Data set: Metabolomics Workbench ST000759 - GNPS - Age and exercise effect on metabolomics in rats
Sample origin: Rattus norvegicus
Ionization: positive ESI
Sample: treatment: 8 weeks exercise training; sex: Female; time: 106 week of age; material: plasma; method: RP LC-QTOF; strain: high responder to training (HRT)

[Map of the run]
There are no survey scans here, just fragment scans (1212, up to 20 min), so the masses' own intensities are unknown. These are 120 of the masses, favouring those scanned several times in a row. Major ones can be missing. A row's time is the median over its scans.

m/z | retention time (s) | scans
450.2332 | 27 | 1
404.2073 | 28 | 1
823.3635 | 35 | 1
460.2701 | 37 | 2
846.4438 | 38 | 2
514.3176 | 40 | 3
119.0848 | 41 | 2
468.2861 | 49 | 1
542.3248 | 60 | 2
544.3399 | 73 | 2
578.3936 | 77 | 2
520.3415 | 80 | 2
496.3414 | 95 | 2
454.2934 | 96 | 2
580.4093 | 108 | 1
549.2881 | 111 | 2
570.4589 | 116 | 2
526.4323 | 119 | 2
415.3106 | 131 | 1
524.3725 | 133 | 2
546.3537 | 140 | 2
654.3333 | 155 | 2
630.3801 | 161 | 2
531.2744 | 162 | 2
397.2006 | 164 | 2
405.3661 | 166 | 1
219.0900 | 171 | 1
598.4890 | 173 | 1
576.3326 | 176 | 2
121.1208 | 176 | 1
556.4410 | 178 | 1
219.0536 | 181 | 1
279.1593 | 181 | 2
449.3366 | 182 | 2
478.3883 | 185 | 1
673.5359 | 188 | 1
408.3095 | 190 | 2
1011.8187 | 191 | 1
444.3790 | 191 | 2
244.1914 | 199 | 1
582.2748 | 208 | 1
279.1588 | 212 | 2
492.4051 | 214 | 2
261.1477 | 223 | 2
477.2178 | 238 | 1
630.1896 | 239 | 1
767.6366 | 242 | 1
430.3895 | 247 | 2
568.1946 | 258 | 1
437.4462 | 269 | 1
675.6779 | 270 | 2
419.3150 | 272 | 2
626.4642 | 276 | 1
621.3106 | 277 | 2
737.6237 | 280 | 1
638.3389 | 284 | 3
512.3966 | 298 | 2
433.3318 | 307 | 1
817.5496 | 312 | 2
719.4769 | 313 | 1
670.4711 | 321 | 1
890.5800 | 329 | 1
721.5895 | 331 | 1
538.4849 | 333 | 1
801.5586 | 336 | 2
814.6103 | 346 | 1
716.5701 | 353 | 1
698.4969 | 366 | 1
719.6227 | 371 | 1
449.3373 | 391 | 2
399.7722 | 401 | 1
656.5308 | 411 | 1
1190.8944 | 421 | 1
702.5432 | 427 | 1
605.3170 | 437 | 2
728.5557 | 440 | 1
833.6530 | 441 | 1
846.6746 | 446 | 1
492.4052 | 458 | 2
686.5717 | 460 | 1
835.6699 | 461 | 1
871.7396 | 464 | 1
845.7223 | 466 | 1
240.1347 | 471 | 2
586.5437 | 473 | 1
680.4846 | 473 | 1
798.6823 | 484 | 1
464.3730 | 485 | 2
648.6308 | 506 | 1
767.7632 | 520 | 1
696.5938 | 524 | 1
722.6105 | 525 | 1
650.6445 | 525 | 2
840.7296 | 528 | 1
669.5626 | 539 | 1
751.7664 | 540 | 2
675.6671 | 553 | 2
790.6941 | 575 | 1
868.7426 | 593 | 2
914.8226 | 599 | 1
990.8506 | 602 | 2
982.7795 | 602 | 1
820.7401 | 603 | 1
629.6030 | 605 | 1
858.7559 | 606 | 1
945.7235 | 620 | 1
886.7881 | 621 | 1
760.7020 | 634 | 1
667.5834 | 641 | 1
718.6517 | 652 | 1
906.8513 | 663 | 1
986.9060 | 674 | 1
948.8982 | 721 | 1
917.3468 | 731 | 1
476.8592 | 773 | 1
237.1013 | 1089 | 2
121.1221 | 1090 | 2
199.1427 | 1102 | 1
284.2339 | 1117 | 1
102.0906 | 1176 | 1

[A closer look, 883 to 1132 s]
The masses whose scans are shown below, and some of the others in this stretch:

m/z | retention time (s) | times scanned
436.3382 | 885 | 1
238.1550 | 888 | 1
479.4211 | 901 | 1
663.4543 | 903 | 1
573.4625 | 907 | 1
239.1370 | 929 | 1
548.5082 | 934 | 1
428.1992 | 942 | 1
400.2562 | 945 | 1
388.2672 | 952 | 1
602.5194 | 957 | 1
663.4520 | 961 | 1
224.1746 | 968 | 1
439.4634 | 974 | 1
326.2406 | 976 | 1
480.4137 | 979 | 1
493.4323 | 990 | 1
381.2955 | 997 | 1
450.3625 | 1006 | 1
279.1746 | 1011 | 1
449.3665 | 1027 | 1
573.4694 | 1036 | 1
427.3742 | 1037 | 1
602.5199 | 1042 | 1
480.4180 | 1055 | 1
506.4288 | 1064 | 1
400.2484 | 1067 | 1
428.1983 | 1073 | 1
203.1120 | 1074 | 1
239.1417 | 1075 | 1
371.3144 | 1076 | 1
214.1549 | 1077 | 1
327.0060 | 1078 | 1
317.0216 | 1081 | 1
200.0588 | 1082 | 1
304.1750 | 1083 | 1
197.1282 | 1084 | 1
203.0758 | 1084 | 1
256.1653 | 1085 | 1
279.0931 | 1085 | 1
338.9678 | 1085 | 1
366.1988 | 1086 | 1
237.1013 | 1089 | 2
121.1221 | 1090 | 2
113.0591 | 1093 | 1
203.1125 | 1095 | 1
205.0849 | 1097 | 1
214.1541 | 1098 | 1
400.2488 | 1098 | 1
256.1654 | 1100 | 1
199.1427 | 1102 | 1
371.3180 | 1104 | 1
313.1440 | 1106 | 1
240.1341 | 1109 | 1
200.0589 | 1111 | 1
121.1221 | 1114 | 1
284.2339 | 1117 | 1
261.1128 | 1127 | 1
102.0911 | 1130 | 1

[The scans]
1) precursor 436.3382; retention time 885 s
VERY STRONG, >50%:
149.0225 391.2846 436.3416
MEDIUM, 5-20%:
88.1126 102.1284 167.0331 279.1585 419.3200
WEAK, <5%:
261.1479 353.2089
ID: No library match. No formula scored well. Fragments with one fitting formula: 102.1284 C6H16N+, 88.1126 C5H14N+.

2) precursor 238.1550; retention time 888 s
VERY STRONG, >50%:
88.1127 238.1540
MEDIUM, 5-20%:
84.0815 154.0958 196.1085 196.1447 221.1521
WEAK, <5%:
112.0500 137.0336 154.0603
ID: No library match. Ranked ion formulas (unconfirmed): C12H20N3O2+ 0.48. Losses from the precursor: C2H2O to 196.1447. Fragments with one fitting formula: 88.1127 C5H14N+, 84.0815 C5H10N+.

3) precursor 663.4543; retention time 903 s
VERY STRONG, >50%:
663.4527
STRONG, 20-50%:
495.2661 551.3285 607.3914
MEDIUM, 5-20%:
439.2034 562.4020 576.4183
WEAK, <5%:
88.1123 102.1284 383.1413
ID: [M+H]+ of C42H63O4P; a weak lead is Tris(2,4-di-tert-butylphenyl)phosphate, CC(C)(C)c1ccc(OP(=O)(Oc2ccc(C(C)(C)C)cc2C(C)(C)C)Oc2ccc(C(C)(C)C)cc2C(C)(C)C)c(C(C)(C)C)c1 or something close to it. Estimated probability 0.65. Likely class: Organic phosphoric acids and derivatives. A better scan would help confirm this.
Ranked candidates for C42H63O4P [M+H]+: 0.35 Tris(2,4-di-tert-butylphenyl)phosphate, CC(C)(C)c1ccc(OP(=O)(Oc2ccc(C(C)(C)C)cc2C(C)(C)C)Oc2ccc(C(C)(C)C)cc2C(C)(C)C)c(C(C)(C)C)c1; 0.07 tris(3,5-ditert-butylphenyl) phosphate, CC(C)(C)c1cc(OP(=O)(Oc2cc(C(C)(C)C)cc(C(C)(C)C)c2)Oc2cc(C(C)(C)C)cc(C(C)(C)C)c2)cc(C(C)(C)C)c1; 0.05 tris(2,5-ditert-butylphenyl) phosphate, CC(C)(C)c1ccc(C(C)(C)C)c(OP(=O)(Oc2cc(C(C)(C)C)ccc2C(C)(C)C)Oc2cc(C(C)(C)C)ccc2C(C)(C)C)c1; 0.05 tris(3,4-ditert-butylphenyl) phosphate, CC(C)(C)c1ccc(OP(=O)(Oc2ccc(C(C)(C)C)c(C(C)(C)C)c2)Oc2ccc(C(C)(C)C)c(C(C)(C)C)c2)cc1C(C)(C)C; 0.04 tris(2,3-ditert-butylphenyl) phosphate, CC(C)(C)c1cccc(OP(=O)(Oc2cccc(C(C)(C)C)c2C(C)(C)C)Oc2cccc(C(C)(C)C)c2C(C)(C)C)c1C(C)(C)C; 0.44 other
Peak formulas, by exact mass: 383.1413 C22H24O4P+; 439.2034 C26H32O4P+; 495.2661 C30H40O4P+; 551.3285 C34H48O4P+; 607.3914 C38H56O4P+; 663.4527 C42H64O4P+ precursor

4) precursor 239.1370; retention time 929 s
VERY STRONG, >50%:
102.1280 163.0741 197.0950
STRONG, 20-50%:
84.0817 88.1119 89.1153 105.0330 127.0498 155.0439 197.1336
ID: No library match. No formula scored well. Fragments with one fitting formula: 127.0498 C5H7N2O2+, 102.1280 C6H16N+, 88.1119 C5H14N+, 84.0817 C5H10N+.

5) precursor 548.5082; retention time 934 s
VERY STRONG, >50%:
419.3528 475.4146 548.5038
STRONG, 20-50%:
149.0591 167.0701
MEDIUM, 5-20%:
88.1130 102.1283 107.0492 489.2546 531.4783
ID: Likely Irganox 1076, CCCCCCCCCCCCCCCCCCOC(=O)CCc1cc(C(C)(C)C)c(O)c(C(C)(C)C)c1 or a close isomer (C35H62O3, [M+NH4]+). Estimated probability 0.90. Likely class: Fatty Acyls.
Ranked candidates for C35H62O3 [M+NH4]+: 0.41 Irganox 1076, CCCCCCCCCCCCCCCCCCOC(=O)CCc1cc(C(C)(C)C)c(O)c(C(C)(C)C)c1; 0.59 other
Peak formulas, by exact mass: 107.0492 C7H7O+; 149.0591 C9H9O2+; 167.0701 C9H11O3+; 419.3528 C27H47O3+; 475.4146 C31H55O3+; 531.4783 C35H63O3+; 548.5038 C35H66NO3+ precursor

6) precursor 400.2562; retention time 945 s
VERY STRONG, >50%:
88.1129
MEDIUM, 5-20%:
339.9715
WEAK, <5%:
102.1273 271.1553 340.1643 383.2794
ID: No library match. Ranked ion formulas (unconfirmed): C17H38NO9+ 0.21. Fragments with one fitting formula: 88.1129 C5H14N+.

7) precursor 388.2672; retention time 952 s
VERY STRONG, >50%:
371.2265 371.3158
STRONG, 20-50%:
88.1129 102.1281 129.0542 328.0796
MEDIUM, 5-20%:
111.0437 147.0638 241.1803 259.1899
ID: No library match. No formula scored well. Fragments with one fitting formula: 102.1281 C6H16N+, 88.1129 C5H14N+.

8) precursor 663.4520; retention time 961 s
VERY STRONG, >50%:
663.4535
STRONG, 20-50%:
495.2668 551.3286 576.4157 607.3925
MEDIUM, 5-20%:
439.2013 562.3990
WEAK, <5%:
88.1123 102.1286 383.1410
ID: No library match. No formula scored well. Fragments with one fitting formula: 102.1286 C6H16N+, 88.1123 C5H14N+.

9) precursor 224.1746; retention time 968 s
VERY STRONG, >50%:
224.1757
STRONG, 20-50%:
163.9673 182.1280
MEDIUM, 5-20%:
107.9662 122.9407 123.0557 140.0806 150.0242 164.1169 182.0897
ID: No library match. No formula scored well. Losses from the precursor: C3H6 to 182.1280.

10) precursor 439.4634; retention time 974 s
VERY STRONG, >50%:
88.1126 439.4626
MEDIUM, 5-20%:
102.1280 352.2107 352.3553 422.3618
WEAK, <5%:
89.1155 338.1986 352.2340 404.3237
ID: Tentative composition C28H59N2O+. A better scan would help confirm this. Estimated probability 0.75.
Peak formulas, by exact mass: 88.1126 C5H14N+; 102.1280 C6H16N+; 352.3553 C23H46NO+; 439.4626 C28H59N2O+ precursor

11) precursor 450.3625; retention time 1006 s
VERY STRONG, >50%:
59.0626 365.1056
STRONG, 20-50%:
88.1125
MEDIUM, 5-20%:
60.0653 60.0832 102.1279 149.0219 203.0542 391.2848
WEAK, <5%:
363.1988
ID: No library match. No formula scored well. Fragments with one fitting formula: 102.1279 C6H16N+, 88.1125 C5H14N+.

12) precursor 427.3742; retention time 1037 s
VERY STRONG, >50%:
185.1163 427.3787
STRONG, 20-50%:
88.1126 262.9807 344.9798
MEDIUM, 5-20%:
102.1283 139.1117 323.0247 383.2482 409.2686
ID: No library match. No formula scored well. Fragments with one fitting formula: 102.1283 C6H16N+, 88.1126 C5H14N+.

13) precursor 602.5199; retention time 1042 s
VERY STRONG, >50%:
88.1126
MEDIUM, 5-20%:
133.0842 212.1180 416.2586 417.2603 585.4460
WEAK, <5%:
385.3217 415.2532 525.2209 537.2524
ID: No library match. Ranked ion formulas (unconfirmed): C38H68NO4+ 0.10. Fragments with one fitting formula: 88.1126 C5H14N+.

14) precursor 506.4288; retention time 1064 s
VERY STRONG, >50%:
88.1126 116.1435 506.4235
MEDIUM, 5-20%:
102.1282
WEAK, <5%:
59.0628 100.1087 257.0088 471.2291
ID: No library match. No formula scored well. Fragments with one fitting formula: 116.1435 C7H18N+, 102.1282 C6H16N+, 88.1126 C5H14N+.

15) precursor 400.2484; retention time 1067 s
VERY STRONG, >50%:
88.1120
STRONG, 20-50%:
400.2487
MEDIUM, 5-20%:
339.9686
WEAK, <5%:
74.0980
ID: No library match. Ranked ion formulas (unconfirmed): C24H34NO4+ 0.29. Fragments with one fitting formula: 88.1120 C5H14N+.

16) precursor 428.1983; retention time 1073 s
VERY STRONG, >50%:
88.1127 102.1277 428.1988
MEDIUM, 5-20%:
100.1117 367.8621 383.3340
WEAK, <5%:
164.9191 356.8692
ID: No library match. Ranked ion formulas (unconfirmed): C26H26N3O3+ 0.31; C24H31NO4P+ 0.15. Fragments with one fitting formula: 102.1277 C6H16N+, 100.1117 C6H14N+, 88.1127 C5H14N+.

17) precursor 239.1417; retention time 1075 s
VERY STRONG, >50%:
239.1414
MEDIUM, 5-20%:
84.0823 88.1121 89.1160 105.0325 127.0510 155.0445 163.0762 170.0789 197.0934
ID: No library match. No formula scored well. Losses from the precursor: C3H6 to 197.0934. Fragments with one fitting formula: 88.1121 C5H14N+.

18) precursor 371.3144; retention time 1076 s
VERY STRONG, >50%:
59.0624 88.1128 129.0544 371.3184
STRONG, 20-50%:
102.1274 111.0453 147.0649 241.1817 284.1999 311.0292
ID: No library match. No formula scored well. Fragments with one fitting formula: 102.1274 C6H16N+, 88.1128 C5H14N+.

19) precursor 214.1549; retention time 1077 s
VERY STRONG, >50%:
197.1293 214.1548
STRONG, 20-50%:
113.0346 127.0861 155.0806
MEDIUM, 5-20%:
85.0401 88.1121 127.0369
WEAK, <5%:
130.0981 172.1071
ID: Tentative composition C10H20N3O2+. Estimated probability 0.74.
Peak formulas, by exact mass: 85.0401 C3H5N2O+; 88.1121 C5H14N+; 113.0346 C4H5N2O2+; 127.0861 C6H11N2O+; 130.0981 C5H12N3O+; 155.0806 C7H11N2O2+; 172.1071 C7H14N3O2+; 197.1293 C10H17N2O2+; 214.1548 C10H20N3O2+ precursor

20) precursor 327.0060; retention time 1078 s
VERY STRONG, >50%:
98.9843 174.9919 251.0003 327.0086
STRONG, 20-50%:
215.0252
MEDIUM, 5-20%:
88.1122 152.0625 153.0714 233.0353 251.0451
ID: Tentative composition C9H19Cl3O4P+.

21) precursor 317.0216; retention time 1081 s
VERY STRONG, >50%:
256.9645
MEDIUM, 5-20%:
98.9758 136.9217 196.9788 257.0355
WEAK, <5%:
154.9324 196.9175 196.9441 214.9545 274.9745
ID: Likely inorganic or metal-containing ion. Estimated probability 0.80.

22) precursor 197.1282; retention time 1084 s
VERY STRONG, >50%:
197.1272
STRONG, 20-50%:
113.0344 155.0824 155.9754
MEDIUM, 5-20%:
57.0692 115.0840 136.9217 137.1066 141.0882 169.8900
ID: Ion C10H17N2O2+, likely [M+H]+ of C10H16N2O2; structure open. Estimated probability 0.85.
Ranked candidates for C10H16N2O2 [M+H]+: 0.17 1,3-dipropylpyrimidine-2,4-dione, CCCn1ccc(=O)n(CCC)c1=O; 0.03 1,3-di(propan-2-yl)pyrimidine-2,4-dione, CC(C)n1ccc(=O)n(C(C)C)c1=O; 0.80 other
Peak formulas, by exact mass: 57.0692 C4H9+; 113.0344 C4H5N2O2+; 137.1066 C8H13N2+; 155.0824 C7H11N2O2+; 197.1272 C10H17N2O2+ precursor

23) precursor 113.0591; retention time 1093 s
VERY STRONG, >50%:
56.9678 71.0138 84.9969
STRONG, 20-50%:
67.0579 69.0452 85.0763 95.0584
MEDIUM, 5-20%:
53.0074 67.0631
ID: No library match. No formula scored well. Fragments with one fitting formula: 71.0138 C3H3O2+, 69.0452 C3H5N2+.

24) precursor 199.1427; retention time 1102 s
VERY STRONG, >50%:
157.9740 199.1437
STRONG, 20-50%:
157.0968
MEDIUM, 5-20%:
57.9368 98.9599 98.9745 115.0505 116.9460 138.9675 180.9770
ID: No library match. No formula scored well.

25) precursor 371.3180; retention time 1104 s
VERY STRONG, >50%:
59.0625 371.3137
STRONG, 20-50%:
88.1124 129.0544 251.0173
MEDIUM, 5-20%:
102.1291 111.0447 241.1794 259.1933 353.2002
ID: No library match. No formula scored well. Fragments with one fitting formula: 111.0447 C6H7O2+, 88.1124 C5H14N+.

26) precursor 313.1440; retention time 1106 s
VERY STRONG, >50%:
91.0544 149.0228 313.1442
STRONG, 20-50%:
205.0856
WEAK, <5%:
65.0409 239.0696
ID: Likely Benzyl butyl phthalate, CCCCOC(=O)c1ccccc1C(=O)OCc1ccccc1 or a close isomer (C19H20O4, [M+H]+). Estimated probability 0.81. Likely class: Benzene and substituted derivatives.
Ranked candidates for C19H20O4 [M+H]+: 0.45 Benzyl butyl phthalate, CCCCOC(=O)c1ccccc1C(=O)OCc1ccccc1; 0.55 other
Peak formulas, by exact mass: 91.0544 C7H7+; 149.0228 C8H5O3+; 205.0856 C12H13O3+; 313.1442 C19H21O4+ precursor

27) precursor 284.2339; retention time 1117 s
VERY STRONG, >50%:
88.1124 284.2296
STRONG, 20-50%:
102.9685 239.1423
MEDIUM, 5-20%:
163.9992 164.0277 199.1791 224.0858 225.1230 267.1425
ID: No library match. No formula scored well. Fragments with one fitting formula: 88.1124 C5H14N+.

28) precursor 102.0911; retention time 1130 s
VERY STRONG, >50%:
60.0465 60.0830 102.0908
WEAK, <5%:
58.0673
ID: Tentative composition C5H12NO+.

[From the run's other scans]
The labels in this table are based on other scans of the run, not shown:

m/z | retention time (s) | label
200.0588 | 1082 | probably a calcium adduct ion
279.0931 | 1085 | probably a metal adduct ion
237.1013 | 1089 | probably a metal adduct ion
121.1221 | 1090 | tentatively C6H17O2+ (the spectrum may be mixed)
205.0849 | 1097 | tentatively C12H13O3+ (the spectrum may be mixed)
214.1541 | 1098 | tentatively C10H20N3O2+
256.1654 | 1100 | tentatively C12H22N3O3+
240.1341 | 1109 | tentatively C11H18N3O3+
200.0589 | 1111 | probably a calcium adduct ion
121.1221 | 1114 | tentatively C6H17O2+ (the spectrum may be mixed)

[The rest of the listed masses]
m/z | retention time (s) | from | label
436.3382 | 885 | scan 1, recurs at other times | not assigned (perhaps background, or a peak's tail)
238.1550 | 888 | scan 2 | not assigned
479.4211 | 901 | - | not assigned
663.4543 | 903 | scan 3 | tentatively Tris(2,4-di-tert-butylphenyl)phosphate or an isomer, C42H63O4P [M+H]+, usually a lab contaminant
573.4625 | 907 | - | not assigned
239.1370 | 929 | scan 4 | not assigned
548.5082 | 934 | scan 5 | likely Irganox 1076 or an isomer, C35H62O3 [M+NH4]+, usually a lab contaminant
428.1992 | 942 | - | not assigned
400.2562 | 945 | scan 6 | not assigned
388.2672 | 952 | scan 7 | not assigned
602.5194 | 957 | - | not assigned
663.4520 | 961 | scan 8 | not assigned
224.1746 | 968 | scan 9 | not assigned
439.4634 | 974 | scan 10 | tentatively C28H59N2O+
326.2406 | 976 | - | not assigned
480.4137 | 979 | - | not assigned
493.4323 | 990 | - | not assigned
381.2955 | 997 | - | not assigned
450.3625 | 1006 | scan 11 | not assigned
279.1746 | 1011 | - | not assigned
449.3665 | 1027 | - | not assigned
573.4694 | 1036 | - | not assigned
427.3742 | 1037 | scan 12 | not assigned
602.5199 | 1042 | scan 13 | not assigned
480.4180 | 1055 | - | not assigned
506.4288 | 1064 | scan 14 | not assigned
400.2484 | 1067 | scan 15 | not assigned
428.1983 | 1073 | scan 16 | not assigned
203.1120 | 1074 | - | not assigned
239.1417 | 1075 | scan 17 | not assigned
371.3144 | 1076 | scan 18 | not assigned
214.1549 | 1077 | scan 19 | tentatively C10H20N3O2+
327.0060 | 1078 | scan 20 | tentatively C9H19Cl3O4P+
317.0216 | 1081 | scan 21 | probably an inorganic or metal-containing ion
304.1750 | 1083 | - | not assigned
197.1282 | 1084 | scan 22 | probably C10H16N2O2 [M+H]+
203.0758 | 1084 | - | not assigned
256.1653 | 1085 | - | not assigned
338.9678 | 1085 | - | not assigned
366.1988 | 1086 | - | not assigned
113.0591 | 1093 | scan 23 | not assigned
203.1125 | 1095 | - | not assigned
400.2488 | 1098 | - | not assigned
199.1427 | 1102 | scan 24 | not assigned
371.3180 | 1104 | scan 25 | not assigned
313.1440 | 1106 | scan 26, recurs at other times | likely Benzyl butyl phthalate or an isomer, C19H20O4 [M+H]+, usually a lab contaminant (perhaps background, or a peak's tail)
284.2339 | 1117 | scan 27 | not assigned
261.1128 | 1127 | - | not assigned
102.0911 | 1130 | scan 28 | tentatively C5H12NO+